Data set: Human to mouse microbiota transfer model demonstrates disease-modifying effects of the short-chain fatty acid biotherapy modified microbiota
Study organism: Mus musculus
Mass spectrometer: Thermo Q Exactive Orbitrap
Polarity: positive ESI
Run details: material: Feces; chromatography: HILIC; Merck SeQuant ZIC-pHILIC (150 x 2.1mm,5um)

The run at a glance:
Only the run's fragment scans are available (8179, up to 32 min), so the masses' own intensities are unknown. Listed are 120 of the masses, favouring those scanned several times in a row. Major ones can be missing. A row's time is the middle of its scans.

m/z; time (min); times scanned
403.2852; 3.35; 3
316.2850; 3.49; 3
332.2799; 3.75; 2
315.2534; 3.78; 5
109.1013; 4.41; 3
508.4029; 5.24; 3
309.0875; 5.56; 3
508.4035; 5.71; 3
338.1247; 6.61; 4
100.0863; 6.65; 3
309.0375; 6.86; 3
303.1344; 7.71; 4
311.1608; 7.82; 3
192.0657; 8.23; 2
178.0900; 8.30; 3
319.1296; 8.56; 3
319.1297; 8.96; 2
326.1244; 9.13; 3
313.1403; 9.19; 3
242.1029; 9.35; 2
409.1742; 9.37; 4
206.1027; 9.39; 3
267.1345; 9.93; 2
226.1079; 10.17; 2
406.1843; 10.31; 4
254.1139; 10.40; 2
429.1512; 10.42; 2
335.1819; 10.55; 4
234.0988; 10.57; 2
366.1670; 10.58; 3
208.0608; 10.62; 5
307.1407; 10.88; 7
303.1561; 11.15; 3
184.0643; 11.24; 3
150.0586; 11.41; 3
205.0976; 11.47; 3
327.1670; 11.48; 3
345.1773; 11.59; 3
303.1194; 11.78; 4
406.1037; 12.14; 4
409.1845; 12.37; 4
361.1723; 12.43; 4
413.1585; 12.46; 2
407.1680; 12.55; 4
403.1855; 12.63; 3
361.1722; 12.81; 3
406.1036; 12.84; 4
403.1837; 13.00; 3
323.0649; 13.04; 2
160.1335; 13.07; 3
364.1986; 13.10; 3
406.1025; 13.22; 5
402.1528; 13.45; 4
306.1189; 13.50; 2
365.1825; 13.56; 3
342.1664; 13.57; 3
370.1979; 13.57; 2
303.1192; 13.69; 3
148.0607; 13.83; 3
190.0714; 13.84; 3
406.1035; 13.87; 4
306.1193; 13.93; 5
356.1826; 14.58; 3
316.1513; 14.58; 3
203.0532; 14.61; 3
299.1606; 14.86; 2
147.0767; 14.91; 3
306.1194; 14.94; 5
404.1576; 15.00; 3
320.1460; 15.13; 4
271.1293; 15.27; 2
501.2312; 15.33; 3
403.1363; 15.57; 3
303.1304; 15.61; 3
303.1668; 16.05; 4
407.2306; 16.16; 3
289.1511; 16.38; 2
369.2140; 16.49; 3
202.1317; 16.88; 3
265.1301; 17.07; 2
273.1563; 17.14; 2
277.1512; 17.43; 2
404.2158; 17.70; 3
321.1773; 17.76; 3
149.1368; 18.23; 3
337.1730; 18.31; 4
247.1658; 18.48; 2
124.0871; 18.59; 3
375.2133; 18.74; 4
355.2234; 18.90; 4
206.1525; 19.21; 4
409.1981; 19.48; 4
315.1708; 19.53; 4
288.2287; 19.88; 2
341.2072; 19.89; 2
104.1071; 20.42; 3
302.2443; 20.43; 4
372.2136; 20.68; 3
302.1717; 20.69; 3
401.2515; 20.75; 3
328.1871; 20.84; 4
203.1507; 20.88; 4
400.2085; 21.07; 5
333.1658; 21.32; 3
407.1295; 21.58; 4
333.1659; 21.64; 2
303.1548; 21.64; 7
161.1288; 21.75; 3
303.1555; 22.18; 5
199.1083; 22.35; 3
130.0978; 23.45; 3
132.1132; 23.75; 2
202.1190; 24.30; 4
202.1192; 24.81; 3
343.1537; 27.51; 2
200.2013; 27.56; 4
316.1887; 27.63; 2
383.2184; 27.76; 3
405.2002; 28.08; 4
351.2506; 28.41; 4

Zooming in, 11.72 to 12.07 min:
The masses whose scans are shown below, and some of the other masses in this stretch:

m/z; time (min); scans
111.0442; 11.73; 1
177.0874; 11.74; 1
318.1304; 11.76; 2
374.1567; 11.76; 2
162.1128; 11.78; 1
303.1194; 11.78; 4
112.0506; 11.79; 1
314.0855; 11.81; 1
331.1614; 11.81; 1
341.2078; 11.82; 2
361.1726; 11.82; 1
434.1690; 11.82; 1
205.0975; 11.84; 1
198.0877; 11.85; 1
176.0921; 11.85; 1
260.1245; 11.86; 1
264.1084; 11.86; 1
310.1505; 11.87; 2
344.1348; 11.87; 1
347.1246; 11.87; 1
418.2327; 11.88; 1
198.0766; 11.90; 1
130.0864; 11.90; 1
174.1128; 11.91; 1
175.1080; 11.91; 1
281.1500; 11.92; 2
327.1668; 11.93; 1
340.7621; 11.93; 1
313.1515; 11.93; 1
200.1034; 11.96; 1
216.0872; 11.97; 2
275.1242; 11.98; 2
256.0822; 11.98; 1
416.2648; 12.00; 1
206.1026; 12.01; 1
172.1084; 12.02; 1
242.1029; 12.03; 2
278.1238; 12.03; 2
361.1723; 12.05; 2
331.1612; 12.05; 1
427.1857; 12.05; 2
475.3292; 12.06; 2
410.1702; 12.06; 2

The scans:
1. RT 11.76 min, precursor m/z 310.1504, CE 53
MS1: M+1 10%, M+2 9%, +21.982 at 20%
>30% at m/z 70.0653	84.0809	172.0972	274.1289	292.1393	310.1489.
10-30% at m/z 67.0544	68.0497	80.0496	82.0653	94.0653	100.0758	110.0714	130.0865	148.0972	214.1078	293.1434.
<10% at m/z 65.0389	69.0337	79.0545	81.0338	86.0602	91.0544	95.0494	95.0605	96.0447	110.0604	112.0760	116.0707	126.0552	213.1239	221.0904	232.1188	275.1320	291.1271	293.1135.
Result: C12H24NO8+; most likely C12H23NO8 as [M+H]+. No structure assigned. Confidence 0.99.
Peak formulas, by exact mass:
- 65.0389 C5H5+
- 67.0544 C5H7+
- 68.0497 C4H6N+
- 69.0337 C4H5O+
- 70.0653 C4H8N+
- 79.0545 C6H7+
- 80.0496 C5H6N+
- 81.0338 C5H5O+
- 82.0653 C5H8N+
- 84.0809 C5H10N+
- 86.0602 C4H8NO+
- 91.0544 C7H7+
- 94.0653 C6H8N+
- 95.0494 C6H7O+
- 96.0447 C5H6NO+
- 100.0758 C5H10NO+
- 110.0604 C6H8NO+
- 112.0760 C6H10NO+ (C6H14O7 lost)
- 116.0707 C5H10NO2+ (C7H14O6 lost)
- 126.0552 C6H8NO2+
- 130.0865 C6H12NO2+ (C6H12O6 lost)
- 148.0972 C6H14NO3+ (C6H10O5 lost)
- 172.0972 C8H14NO3+ (C4H10O5 lost)
- 214.1078 C10H16NO4+
- 232.1188 C10H18NO5+ (C2H6O3 lost)
- 274.1289 C12H20NO6+ (2 H2O lost)
- 292.1393 C12H22NO7+ (H2O lost)
- 310.1489 precursor

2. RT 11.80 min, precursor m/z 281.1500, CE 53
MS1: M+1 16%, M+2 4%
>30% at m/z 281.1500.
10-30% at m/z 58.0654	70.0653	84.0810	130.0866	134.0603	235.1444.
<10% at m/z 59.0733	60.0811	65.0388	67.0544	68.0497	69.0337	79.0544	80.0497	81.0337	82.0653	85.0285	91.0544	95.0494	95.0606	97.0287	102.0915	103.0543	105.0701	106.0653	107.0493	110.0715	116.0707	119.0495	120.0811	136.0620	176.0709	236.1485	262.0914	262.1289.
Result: Best ion formula, uncertain: C14H21N2O4+. Confidence 0.50.
Peak formulas, by exact mass:
- 58.0654 C3H8N+
- 60.0811 C3H10N+
- 65.0388 C5H5+
- 67.0544 C5H7+
- 68.0497 C4H6N+
- 69.0337 C4H5O+
- 70.0653 C4H8N+
- 79.0544 C6H7+
- 80.0497 C5H6N+
- 81.0337 C5H5O+
- 82.0653 C5H8N+ (C9H13NO4 lost)
- 84.0810 C5H10N+ (C9H11NO4 lost)
- 85.0285 C4H5O2+ (C10H16N2O2 lost)
- 91.0544 C7H7+ (C7H14N2O4 lost)
- 95.0494 C6H7O+ (C8H14N2O3 lost)
- 95.0606 C5H7N2+ (C9H14O4 lost)
- 97.0287 C5H5O2+ (C9H16N2O2 lost)
- 102.0915 C5H12NO+ (C9H9NO3 lost)
- 103.0543 C8H7+ (C6H14N2O4 lost)
- 105.0701 C8H9+ (C6H12N2O4 lost)
- 106.0653 C7H8N+ (C7H13NO4 lost)
- 107.0493 C7H7O+ (C7H14N2O3 lost)
- 116.0707 C5H10NO2+ (C9H11NO2 lost)
- 119.0495 C8H7O+ (C6H14N2O3 lost)
- 120.0811 C8H10N+ (C6H11NO4 lost)
- 130.0866 C6H12NO2+ (C8H9NO2 lost)
- 134.0603 C8H8NO+ (C6H13NO3 lost)
- 176.0709 C10H10NO2+ (C4H11NO2 lost)
- 235.1444 C13H19N2O2+ (CH2O2 lost)
- 281.1500 precursor

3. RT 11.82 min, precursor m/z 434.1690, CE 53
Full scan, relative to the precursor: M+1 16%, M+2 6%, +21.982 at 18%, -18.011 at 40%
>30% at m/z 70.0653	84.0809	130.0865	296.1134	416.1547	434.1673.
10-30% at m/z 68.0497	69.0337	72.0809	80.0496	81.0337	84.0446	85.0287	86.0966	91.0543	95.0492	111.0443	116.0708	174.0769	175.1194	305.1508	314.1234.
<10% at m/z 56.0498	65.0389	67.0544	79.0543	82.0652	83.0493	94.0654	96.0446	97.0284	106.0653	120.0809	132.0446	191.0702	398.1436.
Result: Low-mass fragments fit 130.0865 C6H12NO2+, 120.0809 C8H10N+, 116.0708 C5H10NO2+, 111.0443 C6H7O2+, 106.0653 C7H8N+, 97.0284 C5H5O2+, 96.0446 C5H6NO+, 95.0492 C6H7O+, 94.0654 C6H8N+, 91.0543 C7H7+, 86.0966 C5H12N+, 85.0287 C4H5O2+, 84.0809 C5H10N+, 84.0446 C4H6NO+, 83.0493 C5H7O+, 82.0652 C5H8N+, 81.0337 C5H5O+, 80.0496 C5H6N+, 79.0543 C6H7+, 72.0809 C4H10N+, 70.0653 C4H8N+, 69.0337 C4H5O+, 68.0497 C4H6N+, 67.0544 C5H7+, 65.0389 C5H5+, 56.0498 C3H6N+.

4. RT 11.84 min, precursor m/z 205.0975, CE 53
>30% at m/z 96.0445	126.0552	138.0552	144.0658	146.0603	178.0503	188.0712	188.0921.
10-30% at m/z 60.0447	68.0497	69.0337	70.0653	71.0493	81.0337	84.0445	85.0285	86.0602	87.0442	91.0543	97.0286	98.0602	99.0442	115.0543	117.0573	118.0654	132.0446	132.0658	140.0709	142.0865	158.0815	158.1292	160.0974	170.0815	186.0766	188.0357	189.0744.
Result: Losses from the precursor: NH3 to 188.0712. Low-mass fragments fit 158.1292 C7H16N3O+, 138.0552 C7H8NO2+, 126.0552 C6H8NO2+, 118.0654 C8H8N+, 115.0543 C9H7+, 99.0442 C5H7O2+, 98.0602 C5H8NO+, 97.0286 C5H5O2+, 96.0445 C5H6NO+, 91.0543 C7H7+, 87.0442 C4H7O2+, 86.0602 C4H8NO+, 85.0285 C4H5O2+, 84.0445 C4H6NO+, 81.0337 C5H5O+, 71.0493 C4H7O+, 70.0653 C4H8N+, 69.0337 C4H5O+, 68.0497 C4H6N+, 60.0447 C2H6NO+. The spectrum may be mixed.

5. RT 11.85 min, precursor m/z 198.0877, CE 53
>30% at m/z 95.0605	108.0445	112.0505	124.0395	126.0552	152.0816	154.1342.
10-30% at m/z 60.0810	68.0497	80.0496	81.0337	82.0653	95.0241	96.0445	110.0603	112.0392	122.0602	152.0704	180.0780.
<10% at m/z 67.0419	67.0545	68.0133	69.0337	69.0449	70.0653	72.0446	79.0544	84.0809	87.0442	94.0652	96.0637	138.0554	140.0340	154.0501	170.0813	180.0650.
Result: C8H12N3O3+; most likely C8H11N3O3 as [M+H]+. No structure assigned. Confidence 0.84. The spectrum may be mixed.
Peak formulas, by exact mass:
- 67.0545 C5H7+ (C3H5N3O3 lost)
- 68.0133 C3H2NO+ (C5H10N2O2 lost)
- 68.0497 C4H6N+ (C4H6N2O3 lost)
- 69.0337 C4H5O+ (C4H7N3O2 lost)
- 69.0449 C3H5N2+ (C5H7NO3 lost)
- 70.0653 C4H8N+ (C4H4N2O3 lost)
- 72.0446 C3H6NO+ (C5H6N2O2 lost)
- 79.0544 C6H7+ (C2H5N3O3 lost)
- 80.0496 C5H6N+ (C3H6N2O3 lost)
- 81.0337 C5H5O+ (C3H7N3O2 lost)
- 82.0653 C5H8N+ (C3H4N2O3 lost)
- 84.0809 C5H10N+ (C3H2N2O3 lost)
- 87.0442 C4H7O2+ (C4H5N3O lost)
- 94.0652 C6H8N+ (C2H4N2O3 lost)
- 95.0241 C4H3N2O+ (C4H9NO2 lost)
- 95.0605 C5H7N2+ (C3H5NO3 lost)
- 96.0445 C5H6NO+ (C3H6N2O2 lost)
- 108.0445 C6H6NO+ (C2H6N2O2 lost)
- 110.0603 C6H8NO+ (C2H4N2O2 lost)
- 112.0392 C5H6NO2+ (C3H6N2O lost)
- 112.0505 C4H6N3O+ (C4H6O2 lost)
- 122.0602 C7H8NO+ (CH4N2O2 lost)
- 124.0395 C6H6NO2+ (C2H6N2O lost)
- 126.0552 C6H8NO2+ (C2H4N2O lost)
- 138.0554 C7H8NO2+ (CH4N2O lost)
- 140.0340 C6H6NO3+ (C2H6N2 lost)
- 152.0816 C7H10N3O+ (CH2O2 lost)
- 154.0501 C7H8NO3+ (CH4N2 lost)
- 180.0780 C8H10N3O2+ (H2O lost)

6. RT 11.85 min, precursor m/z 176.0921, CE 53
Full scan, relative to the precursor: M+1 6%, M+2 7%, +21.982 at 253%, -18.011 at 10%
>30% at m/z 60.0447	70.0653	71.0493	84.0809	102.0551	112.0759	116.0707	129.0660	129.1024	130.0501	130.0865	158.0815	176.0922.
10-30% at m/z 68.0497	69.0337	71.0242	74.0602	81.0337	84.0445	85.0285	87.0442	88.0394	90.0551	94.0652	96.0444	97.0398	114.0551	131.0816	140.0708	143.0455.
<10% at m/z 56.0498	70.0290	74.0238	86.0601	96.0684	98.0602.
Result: C7H14NO4+; most likely C7H13NO4 as [M+H]+. No structure assigned. Confidence 0.89.
Peak formulas, by exact mass:
- 56.0498 C3H6N+ (C4H8O4 lost)
- 60.0447 C2H6NO+ (C5H8O3 lost)
- 68.0497 C4H6N+ (C3H8O4 lost)
- 69.0337 C4H5O+ (C3H9NO3 lost)
- 70.0290 C3H4NO+ (C4H10O3 lost)
- 70.0653 C4H8N+ (C3H6O4 lost)
- 71.0493 C4H7O+ (C3H7NO3 lost)
- 74.0238 C2H4NO2+ (C5H10O2 lost)
- 74.0602 C3H8NO+ (C4H6O3 lost)
- 81.0337 C5H5O+
- 84.0445 C4H6NO+ (C3H8O3 lost)
- 84.0809 C5H10N+ (C2H4O4 lost)
- 85.0285 C4H5O2+ (C3H9NO2 lost)
- 86.0601 C4H8NO+ (C3H6O3 lost)
- 87.0442 C4H7O2+ (C3H7NO2 lost)
- 88.0394 C3H6NO2+ (C4H8O2 lost)
- 90.0551 C3H8NO2+ (C4H6O2 lost)
- 94.0652 C6H8N+
- 96.0444 C5H6NO+
- 98.0602 C5H8NO+ (C2H6O3 lost)
- 102.0551 C4H8NO2+ (C3H6O2 lost)
- 112.0759 C6H10NO+ (CH2O2 + H2O lost)
- 114.0551 C5H8NO2+ (C2H6O2 lost)
- 116.0707 C5H10NO2+ (C2H4O2 lost)
- 130.0501 C5H8NO3+ (C2H6O lost)
- 130.0865 C6H12NO2+ (CH2O2 lost)
- 140.0708 C7H10NO2+ (2 H2O lost)
- 158.0815 C7H12NO3+ (H2O lost)
- 176.0922 precursor

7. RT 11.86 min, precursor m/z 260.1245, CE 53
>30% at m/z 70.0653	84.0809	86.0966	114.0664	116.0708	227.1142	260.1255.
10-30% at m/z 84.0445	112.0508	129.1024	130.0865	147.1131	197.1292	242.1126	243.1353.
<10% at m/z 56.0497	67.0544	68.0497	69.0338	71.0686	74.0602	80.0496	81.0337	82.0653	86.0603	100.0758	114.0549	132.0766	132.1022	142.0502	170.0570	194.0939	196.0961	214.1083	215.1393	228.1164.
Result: Best ion formula, uncertain: C10H18N3O5+. Confidence 0.63. The spectrum may be mixed.
Peak formulas, by exact mass:
- 56.0497 C3H6N+
- 67.0544 C5H7+ (C5H11N3O5 lost)
- 68.0497 C4H6N+ (C6H12N2O5 lost)
- 69.0338 C4H5O+ (C6H13N3O4 lost)
- 70.0653 C4H8N+ (C6H10N2O5 lost)
- 74.0602 C3H8NO+ (C7H10N2O4 lost)
- 80.0496 C5H6N+ (C5H12N2O5 lost)
- 81.0337 C5H5O+ (C5H13N3O4 lost)
- 82.0653 C5H8N+ (C5H10N2O5 lost)
- 84.0445 C4H6NO+ (C6H12N2O4 lost)
- 84.0809 C5H10N+ (C5H8N2O5 lost)
- 86.0603 C4H8NO+ (C6H10N2O4 lost)
- 86.0966 C5H12N+ (C5H6N2O5 lost)
- 100.0758 C5H10NO+ (C5H8N2O4 lost)
- 112.0508 C4H6N3O+ (C6H12O4 lost)
- 114.0549 C5H8NO2+ (C5H10N2O3 lost)
- 114.0664 C4H8N3O+ (C6H10O4 lost)
- 116.0708 C5H10NO2+ (C5H8N2O3 lost)
- 129.1024 C6H13N2O+ (C4H5NO4 lost)
- 130.0865 C6H12NO2+ (C4H6N2O3 lost)
- 132.0766 C4H10N3O2+ (C6H8O3 lost)
- 132.1022 C6H14NO2+ (C4H4N2O3 lost)
- 142.0502 C6H8NO3+ (C4H10N2O2 lost)
- 147.1131 C6H15N2O2+ (C4H3NO3 lost)
- 170.0570 C6H8N3O3+ (C4H10O2 lost)
- 260.1255 precursor

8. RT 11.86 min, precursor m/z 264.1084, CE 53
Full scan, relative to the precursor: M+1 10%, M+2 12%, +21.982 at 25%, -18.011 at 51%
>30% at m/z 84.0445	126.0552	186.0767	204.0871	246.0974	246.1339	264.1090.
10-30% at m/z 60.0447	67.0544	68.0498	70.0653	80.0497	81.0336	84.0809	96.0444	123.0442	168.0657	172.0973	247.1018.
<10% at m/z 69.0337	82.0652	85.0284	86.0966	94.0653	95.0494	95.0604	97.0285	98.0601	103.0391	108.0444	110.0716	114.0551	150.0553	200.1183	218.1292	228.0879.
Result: C10H18NO7+; most likely C10H17NO7 as [M+H]+. No structure assigned. Confidence 0.91.
Candidates for C10H17NO7 [M+H]+, with the chance of each:
- CC(=O)NC1C(O)OC(COC(C)=O)C(O)C1O, p=0.12
- CC(=O)NC1C(CC(=O)O)OC(CO)C(O)C1O (in silico), p=0.04
- CC(=O)N(C(C)=O)C(C=O)C(O)C(O)C(O)CO, p=0.03
- not listed, p=0.81
Peak formulas, by exact mass:
- 60.0447 C2H6NO+
- 67.0544 C5H7+ (C5H11NO7 lost)
- 68.0498 C4H6N+ (C6H12O7 lost)
- 69.0337 C4H5O+ (C6H13NO6 lost)
- 70.0653 C4H8N+ (C6H10O7 lost)
- 80.0497 C5H6N+ (C5H12O7 lost)
- 81.0336 C5H5O+ (C5H13NO6 lost)
- 82.0652 C5H8N+ (C5H10O7 lost)
- 84.0445 C4H6NO+ (C6H12O6 lost)
- 84.0809 C5H10N+ (C5H8O7 lost)
- 85.0284 C4H5O2+ (C6H13NO5 lost)
- 86.0966 C5H12N+ (C5H6O7 lost)
- 94.0653 C6H8N+ (C4H10O7 lost)
- 95.0494 C6H7O+ (C4H11NO6 lost)
- 96.0444 C5H6NO+ (C5H12O6 lost)
- 97.0285 C5H5O2+ (C5H13NO5 lost)
- 98.0601 C5H8NO+ (C5H10O6 lost)
- 103.0391 C4H7O3+ (C6H11NO4 lost)
- 108.0444 C6H6NO+
- 114.0551 C5H8NO2+ (C5H10O5 lost)
- 123.0442 C7H7O2+
- 126.0552 C6H8NO2+ (C4H10O5 lost)
- 150.0553 C8H8NO2+
- 168.0657 C8H10NO3+
- 172.0973 C8H14NO3+ (C2H4O4 lost)
- 186.0767 C8H12NO4+ (C2H6O3 lost)
- 204.0871 C8H14NO5+ (C2H4O2 lost)
- 228.0879 C10H14NO5+ (2 H2O lost)
- 246.0974 C10H16NO6+ (H2O lost)
- 264.1090 precursor

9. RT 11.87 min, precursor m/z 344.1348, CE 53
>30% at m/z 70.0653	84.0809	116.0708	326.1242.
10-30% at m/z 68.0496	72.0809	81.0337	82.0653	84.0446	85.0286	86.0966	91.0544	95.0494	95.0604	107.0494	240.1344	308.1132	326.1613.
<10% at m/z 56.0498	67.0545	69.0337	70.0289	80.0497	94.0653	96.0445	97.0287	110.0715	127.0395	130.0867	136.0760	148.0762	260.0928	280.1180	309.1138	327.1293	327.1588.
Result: Best ion formula, uncertain: C15H22NO8+. Confidence 0.81. The spectrum may be mixed.
Peak formulas, by exact mass:
- 56.0498 C3H6N+
- 67.0545 C5H7+
- 68.0496 C4H6N+
- 69.0337 C4H5O+
- 70.0289 C3H4NO+
- 70.0653 C4H8N+
- 72.0809 C4H10N+
- 80.0497 C5H6N+
- 81.0337 C5H5O+
- 82.0653 C5H8N+
- 84.0446 C4H6NO+
- 84.0809 C5H10N+
- 85.0286 C4H5O2+
- 86.0966 C5H12N+
- 91.0544 C7H7+
- 94.0653 C6H8N+
- 95.0494 C6H7O+
- 96.0445 C5H6NO+
- 97.0287 C5H5O2+
- 107.0494 C7H7O+
- 116.0708 C5H10NO2+
- 127.0395 C6H7O3+
- 130.0867 C6H12NO2+
- 136.0760 C8H10NO+
- 148.0762 C9H10NO+ (C6H12O7 lost)
- 260.0928 C14H14NO4+
- 280.1180 C14H18NO5+ (CH2O2 + H2O lost)
- 308.1132 C15H18NO6+ (2 H2O lost)
- 326.1242 C15H20NO7+ (H2O lost)

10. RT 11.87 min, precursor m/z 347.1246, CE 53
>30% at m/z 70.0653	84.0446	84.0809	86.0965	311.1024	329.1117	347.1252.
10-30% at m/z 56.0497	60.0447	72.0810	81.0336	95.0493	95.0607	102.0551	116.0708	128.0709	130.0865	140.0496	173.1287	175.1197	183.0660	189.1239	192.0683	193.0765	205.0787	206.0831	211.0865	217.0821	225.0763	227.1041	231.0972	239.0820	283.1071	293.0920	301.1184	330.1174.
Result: Best ion formula, uncertain: C17H19N2O6+. This spectrum alone may not be enough to confirm it. Confidence 0.75. The spectrum may be mixed.
Candidates for C17H18N2O6 [M+H]+, with the chance of each:
- O=C(O)c1cc2c([nH]c3ccccc32)c(C(O)CC(O)C(O)CO)n1 (in silico), p=0.13
- not listed, p=0.87
Peak formulas, by exact mass:
- 56.0497 C3H6N+
- 60.0447 C2H6NO+
- 70.0653 C4H8N+
- 72.0810 C4H10N+
- 81.0336 C5H5O+
- 84.0446 C4H6NO+
- 84.0809 C5H10N+
- 86.0965 C5H12N+
- 95.0493 C6H7O+
- 95.0607 C5H7N2+
- 102.0551 C4H8NO2+
- 116.0708 C5H10NO2+
- 128.0709 C6H10NO2+
- 130.0865 C6H12NO2+
- 140.0496 C10H6N+
- 183.0660 C9H11O4+ (C8H8N2O2 lost)
- 192.0683 C13H8N2+•
- 193.0765 C13H9N2+ (C4H10O6 lost)
- 211.0865 C13H11N2O+ (C4H8O5 lost)
- 217.0821 C8H13N2O5+ (C9H6O lost)
- 225.0763 C11H13O5+ (C6H6N2O lost)
- 231.0972 C9H15N2O5+ (C8H4O lost)
- 239.0820 C14H11N2O2+ (C3H8O4 lost)
- 293.0920 C17H13N2O3+ (3 H2O lost)
- 301.1184 C16H17N2O4+ (CH2O2 lost)
- 311.1024 C17H15N2O4+ (2 H2O lost)
- 347.1252 precursor

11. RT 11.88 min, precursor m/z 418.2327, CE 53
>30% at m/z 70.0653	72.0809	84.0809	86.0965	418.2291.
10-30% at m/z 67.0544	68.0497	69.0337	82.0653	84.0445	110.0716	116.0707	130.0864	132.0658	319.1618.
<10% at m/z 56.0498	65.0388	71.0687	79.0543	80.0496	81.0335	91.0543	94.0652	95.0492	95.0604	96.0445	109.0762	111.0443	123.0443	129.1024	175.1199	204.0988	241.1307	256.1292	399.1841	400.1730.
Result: Low-mass fragments fit 132.0658 C5H10NO3+, 130.0864 C6H12NO2+, 129.1024 C6H13N2O+, 123.0443 C7H7O2+, 116.0707 C5H10NO2+, 111.0443 C6H7O2+, 110.0716 C5H8N3+, 109.0762 C6H9N2+, 96.0445 C5H6NO+, 95.0604 C5H7N2+, 95.0492 C6H7O+, 94.0652 C6H8N+, 91.0543 C7H7+, 86.0965 C5H12N+, 84.0809 C5H10N+, 84.0445 C4H6NO+, 82.0653 C5H8N+, 81.0335 C5H5O+, 80.0496 C5H6N+, 79.0543 C6H7+, 72.0809 C4H10N+, 70.0653 C4H8N+, 69.0337 C4H5O+, 68.0497 C4H6N+, 67.0544 C5H7+, 65.0388 C5H5+, 56.0498 C3H6N+. The spectrum may be mixed.

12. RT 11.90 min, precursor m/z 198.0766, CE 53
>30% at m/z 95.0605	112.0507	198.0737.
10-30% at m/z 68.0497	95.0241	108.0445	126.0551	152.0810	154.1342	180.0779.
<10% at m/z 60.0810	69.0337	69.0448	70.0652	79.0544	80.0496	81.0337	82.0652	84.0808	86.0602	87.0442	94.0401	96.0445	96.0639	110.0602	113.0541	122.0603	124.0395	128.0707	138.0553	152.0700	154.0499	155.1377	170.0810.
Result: Low-mass fragments fit 126.0551 C6H8NO2+, 124.0395 C6H6NO2+, 110.0602 C6H8NO+, 108.0445 C6H6NO+, 95.0605 C5H7N2+, 87.0442 C4H7O2+, 82.0652 C5H8N+, 81.0337 C5H5O+, 80.0496 C5H6N+, 68.0497 C4H6N+, 60.0810 C3H10N+. The spectrum may be mixed.

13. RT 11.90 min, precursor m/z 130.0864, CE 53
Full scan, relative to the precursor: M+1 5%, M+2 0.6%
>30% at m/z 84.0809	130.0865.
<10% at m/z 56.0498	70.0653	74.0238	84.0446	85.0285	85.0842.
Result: Ion formula C6H12NO2+; adduct and structure open. Confidence 1.00. Likely class: Carboxylic acids and derivatives.
Peak formulas, by exact mass:
- 84.0446 C4H6NO+ (C2H6O lost)
- 84.0809 C5H10N+ (CH2O2 lost)
- 130.0865 precursor

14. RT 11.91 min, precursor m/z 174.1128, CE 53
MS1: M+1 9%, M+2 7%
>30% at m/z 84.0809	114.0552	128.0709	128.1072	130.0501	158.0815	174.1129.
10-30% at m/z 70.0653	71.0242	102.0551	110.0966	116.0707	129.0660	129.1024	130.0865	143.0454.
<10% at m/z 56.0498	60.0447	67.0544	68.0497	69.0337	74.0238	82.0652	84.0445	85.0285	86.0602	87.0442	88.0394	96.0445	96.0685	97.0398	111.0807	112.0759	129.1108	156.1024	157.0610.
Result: C8H16NO3+; most likely C8H15NO3 as [M+H]+. No structure assigned. Confidence 0.88.
Candidates for C8H15NO3 [M+H]+, with the chance of each:
- CC(=O)CC(C)NC(C)C(=O)O, p=0.07
- 2-amino-8-oxooctanoic acid, NC(CCCCCC=O)C(=O)O, p=0.04
- not listed, p=0.89
Peak formulas, by exact mass:
- 56.0498 C3H6N+ (C5H10O3 lost)
- 60.0447 C2H6NO+ (C6H10O2 lost)
- 67.0544 C5H7+ (C3H9NO3 lost)
- 68.0497 C4H6N+ (C4H10O3 lost)
- 69.0337 C4H5O+ (C4H11NO2 lost)
- 70.0653 C4H8N+ (C4H8O3 lost)
- 74.0238 C2H4NO2+ (C6H12O lost)
- 82.0652 C5H8N+ (C3H8O3 lost)
- 84.0445 C4H6NO+ (C4H10O2 lost)
- 84.0809 C5H10N+ (C3H6O3 lost)
- 85.0285 C4H5O2+ (C4H11NO lost)
- 86.0602 C4H8NO+ (C4H8O2 lost)
- 87.0442 C4H7O2+ (C4H9NO lost)
- 88.0394 C3H6NO2+ (C5H10O lost)
- 96.0445 C5H6NO+
- 102.0551 C4H8NO2+ (C4H8O lost)
- 110.0966 C7H12N+ (CH2O2 + H2O lost)
- 111.0807 C7H11O+ (CH5NO2 lost)
- 112.0759 C6H10NO+ (C2H6O2 lost)
- 114.0552 C5H8NO2+ (C3H8O lost)
- 116.0707 C5H10NO2+ (C3H6O lost)
- 128.0709 C6H10NO2+ (C2H6O lost)
- 128.1072 C7H14NO+ (CH2O2 lost)
- 130.0501 C5H8NO3+ (C3H8 lost)
- 130.0865 C6H12NO2+ (C2H4O lost)
- 156.1024 C8H14NO2+ (H2O lost)
- 158.0815 C7H12NO3+ (CH4 lost)
- 174.1129 precursor

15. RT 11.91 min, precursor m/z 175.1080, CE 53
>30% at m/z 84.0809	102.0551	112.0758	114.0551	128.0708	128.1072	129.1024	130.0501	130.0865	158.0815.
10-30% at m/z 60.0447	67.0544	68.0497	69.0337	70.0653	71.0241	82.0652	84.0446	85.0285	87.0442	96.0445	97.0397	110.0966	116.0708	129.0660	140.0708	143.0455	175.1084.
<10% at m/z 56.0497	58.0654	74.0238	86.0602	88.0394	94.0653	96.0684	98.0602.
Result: C7H15N2O3+; most likely C7H14N2O3 as [M+H]+. No structure assigned. Confidence 0.84. The spectrum may be mixed.
Peak formulas, by exact mass:
- 56.0497 C3H6N+ (C4H9NO3 lost)
- 58.0654 C3H8N+ (C4H7NO3 lost)
- 60.0447 C2H6NO+ (C5H9NO2 lost)
- 67.0544 C5H7+ (C2H8N2O3 lost)
- 68.0497 C4H6N+ (C3H9NO3 lost)
- 69.0337 C4H5O+ (C3H10N2O2 lost)
- 70.0653 C4H8N+ (C3H7NO3 lost)
- 71.0241 C2H3N2O+ (C5H12O2 lost)
- 74.0238 C2H4NO2+ (C5H11NO lost)
- 82.0652 C5H8N+ (C2H7NO3 lost)
- 84.0446 C4H6NO+ (C3H9NO2 lost)
- 84.0809 C5H10N+ (C2H5NO3 lost)
- 85.0285 C4H5O2+ (C3H10N2O lost)
- 86.0602 C4H8NO+ (C3H7NO2 lost)
- 87.0442 C4H7O2+ (C3H8N2O lost)
- 88.0394 C3H6NO2+ (C4H9NO lost)
- 94.0653 C6H8N+
- 96.0445 C5H6NO+
- 97.0397 C4H5N2O+
- 98.0602 C5H8NO+ (C2H7NO2 lost)
- 102.0551 C4H8NO2+ (C3H7NO lost)
- 112.0758 C6H10NO+ (CH5NO2 lost)
- 114.0551 C5H8NO2+ (C2H7NO lost)
- 116.0708 C5H10NO2+ (C2H5NO lost)
- 128.0708 C6H10NO2+ (CH5NO lost)
- 129.0660 C5H9N2O2+ (C2H6O lost)
- 129.1024 C6H13N2O+ (CH2O2 lost)
- 130.0501 C5H8NO3+ (C2H7N lost)
- 130.0865 C6H12NO2+ (CH3NO lost)
- 140.0708 C7H10NO2+ (H2O + NH3 lost)
- 158.0815 C7H12NO3+ (NH3 lost)
- 175.1084 precursor

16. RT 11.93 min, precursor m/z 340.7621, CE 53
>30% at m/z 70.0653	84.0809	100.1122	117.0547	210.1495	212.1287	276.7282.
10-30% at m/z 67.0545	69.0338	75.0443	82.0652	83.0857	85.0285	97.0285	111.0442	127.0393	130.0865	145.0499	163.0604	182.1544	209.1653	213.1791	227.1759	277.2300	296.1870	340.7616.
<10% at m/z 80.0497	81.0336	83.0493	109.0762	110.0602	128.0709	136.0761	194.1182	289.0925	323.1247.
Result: Low-mass fragments fit 136.0761 C8H10NO+, 130.0865 C6H12NO2+, 128.0709 C6H10NO2+, 127.0393 C6H7O3+, 117.0547 C5H9O3+, 111.0442 C6H7O2+, 110.0602 C6H8NO+, 109.0762 C6H9N2+, 100.1122 C6H14N+, 97.0285 C5H5O2+, 85.0285 C4H5O2+, 84.0809 C5H10N+, 83.0857 C6H11+, 83.0493 C5H7O+, 82.0652 C5H8N+, 81.0336 C5H5O+, 80.0497 C5H6N+, 75.0443 C3H7O2+, 70.0653 C4H8N+, 69.0338 C4H5O+, 67.0545 C5H7+. The spectrum may be mixed.

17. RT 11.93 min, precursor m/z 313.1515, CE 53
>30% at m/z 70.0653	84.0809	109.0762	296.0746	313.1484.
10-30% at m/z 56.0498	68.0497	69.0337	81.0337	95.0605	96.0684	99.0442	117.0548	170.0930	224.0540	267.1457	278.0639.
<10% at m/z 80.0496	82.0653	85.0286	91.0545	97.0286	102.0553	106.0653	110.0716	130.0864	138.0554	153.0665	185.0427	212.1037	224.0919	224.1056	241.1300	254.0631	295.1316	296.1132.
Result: Low-mass fragments fit 170.0930 C7H12N3O2+, 153.0665 C7H9N2O2+, 138.0554 C7H8NO2+, 130.0864 C6H12NO2+, 117.0548 C5H9O3+, 110.0716 C5H8N3+, 109.0762 C6H9N2+, 106.0653 C7H8N+, 102.0553 C4H8NO2+, 99.0442 C5H7O2+, 97.0286 C5H5O2+, 95.0605 C5H7N2+, 91.0545 C7H7+, 85.0286 C4H5O2+, 84.0809 C5H10N+, 82.0653 C5H8N+, 81.0337 C5H5O+, 80.0496 C5H6N+, 70.0653 C4H8N+, 69.0337 C4H5O+, 68.0497 C4H6N+, 56.0498 C3H6N+. The spectrum may be mixed.

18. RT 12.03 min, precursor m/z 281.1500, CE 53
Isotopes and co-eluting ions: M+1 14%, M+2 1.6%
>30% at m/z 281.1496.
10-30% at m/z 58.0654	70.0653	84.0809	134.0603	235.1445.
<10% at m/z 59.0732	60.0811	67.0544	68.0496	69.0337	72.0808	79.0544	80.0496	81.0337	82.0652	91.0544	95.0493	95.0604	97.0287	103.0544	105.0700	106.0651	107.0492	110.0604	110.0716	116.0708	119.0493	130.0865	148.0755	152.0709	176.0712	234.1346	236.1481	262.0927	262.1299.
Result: Best ion formula, uncertain: C14H21N2O4+. Confidence 0.50.
Peak formulas, by exact mass:
- 58.0654 C3H8N+
- 60.0811 C3H10N+
- 67.0544 C5H7+
- 68.0496 C4H6N+
- 69.0337 C4H5O+
- 70.0653 C4H8N+
- 72.0808 C4H10N+
- 79.0544 C6H7+
- 80.0496 C5H6N+
- 81.0337 C5H5O+
- 82.0652 C5H8N+ (C9H13NO4 lost)
- 84.0809 C5H10N+ (C9H11NO4 lost)
- 91.0544 C7H7+ (C7H14N2O4 lost)
- 95.0493 C6H7O+ (C8H14N2O3 lost)
- 95.0604 C5H7N2+ (C9H14O4 lost)
- 97.0287 C5H5O2+ (C9H16N2O2 lost)
- 103.0544 C8H7+ (C6H14N2O4 lost)
- 105.0700 C8H9+ (C6H12N2O4 lost)
- 106.0651 C7H8N+ (C7H13NO4 lost)
- 107.0492 C7H7O+ (C7H14N2O3 lost)
- 110.0604 C6H8NO+ (C8H13NO3 lost)
- 116.0708 C5H10NO2+ (C9H11NO2 lost)
- 119.0493 C8H7O+ (C6H14N2O3 lost)
- 130.0865 C6H12NO2+ (C8H9NO2 lost)
- 134.0603 C8H8NO+ (C6H13NO3 lost)
- 148.0755 C9H10NO+ (C5H11NO3 lost)
- 152.0709 C8H10NO2+ (C6H11NO2 lost)
- 176.0712 C10H10NO2+ (C4H11NO2 lost)
- 235.1445 C13H19N2O2+ (CH2O2 lost)
- 281.1496 precursor

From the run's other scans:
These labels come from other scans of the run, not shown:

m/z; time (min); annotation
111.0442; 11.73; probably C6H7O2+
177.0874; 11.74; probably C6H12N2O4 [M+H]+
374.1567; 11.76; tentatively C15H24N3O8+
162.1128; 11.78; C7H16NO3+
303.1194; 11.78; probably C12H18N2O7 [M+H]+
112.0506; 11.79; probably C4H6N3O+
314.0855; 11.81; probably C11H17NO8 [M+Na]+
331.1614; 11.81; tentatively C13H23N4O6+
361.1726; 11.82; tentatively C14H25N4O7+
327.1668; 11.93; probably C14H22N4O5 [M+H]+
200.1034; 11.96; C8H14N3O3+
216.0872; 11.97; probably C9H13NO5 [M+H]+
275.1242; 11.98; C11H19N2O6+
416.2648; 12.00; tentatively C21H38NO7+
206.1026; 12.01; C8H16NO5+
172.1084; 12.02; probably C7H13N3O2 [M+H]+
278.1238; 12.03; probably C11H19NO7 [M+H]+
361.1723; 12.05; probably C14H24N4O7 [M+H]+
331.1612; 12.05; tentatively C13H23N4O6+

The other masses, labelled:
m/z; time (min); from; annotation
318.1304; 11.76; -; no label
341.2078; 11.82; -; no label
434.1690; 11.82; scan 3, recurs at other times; no label (perhaps background, or a peak's tail)
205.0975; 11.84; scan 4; no label
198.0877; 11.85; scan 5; probably C8H11N3O3 [M+H]+ (the spectrum may be mixed)
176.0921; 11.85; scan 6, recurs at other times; probably C7H13NO4 [M+H]+ (perhaps background, or a peak's tail)
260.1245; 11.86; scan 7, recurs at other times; tentatively C10H18N3O5+ (the spectrum may be mixed) (perhaps background, or a peak's tail)
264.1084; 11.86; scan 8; probably C10H17NO7 [M+H]+
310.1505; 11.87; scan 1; probably C12H23NO8 [M+H]+
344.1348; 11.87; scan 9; tentatively C15H22NO8+ (the spectrum may be mixed)
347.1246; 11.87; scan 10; tentatively C17H19N2O6+ (the spectrum may be mixed)
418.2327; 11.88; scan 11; no label
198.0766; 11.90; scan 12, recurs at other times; no label (perhaps background, or a peak's tail)
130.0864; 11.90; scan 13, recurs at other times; C6H12NO2+ (perhaps background, or a peak's tail)
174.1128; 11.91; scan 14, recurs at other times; probably C8H15NO3 [M+H]+ (perhaps background, or a peak's tail)
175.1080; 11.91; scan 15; probably C7H14N2O3 [M+H]+ (the spectrum may be mixed)
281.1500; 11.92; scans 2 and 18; tentatively C14H21N2O4+
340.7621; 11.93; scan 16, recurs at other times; no label (perhaps background, or a peak's tail)
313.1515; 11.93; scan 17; no label
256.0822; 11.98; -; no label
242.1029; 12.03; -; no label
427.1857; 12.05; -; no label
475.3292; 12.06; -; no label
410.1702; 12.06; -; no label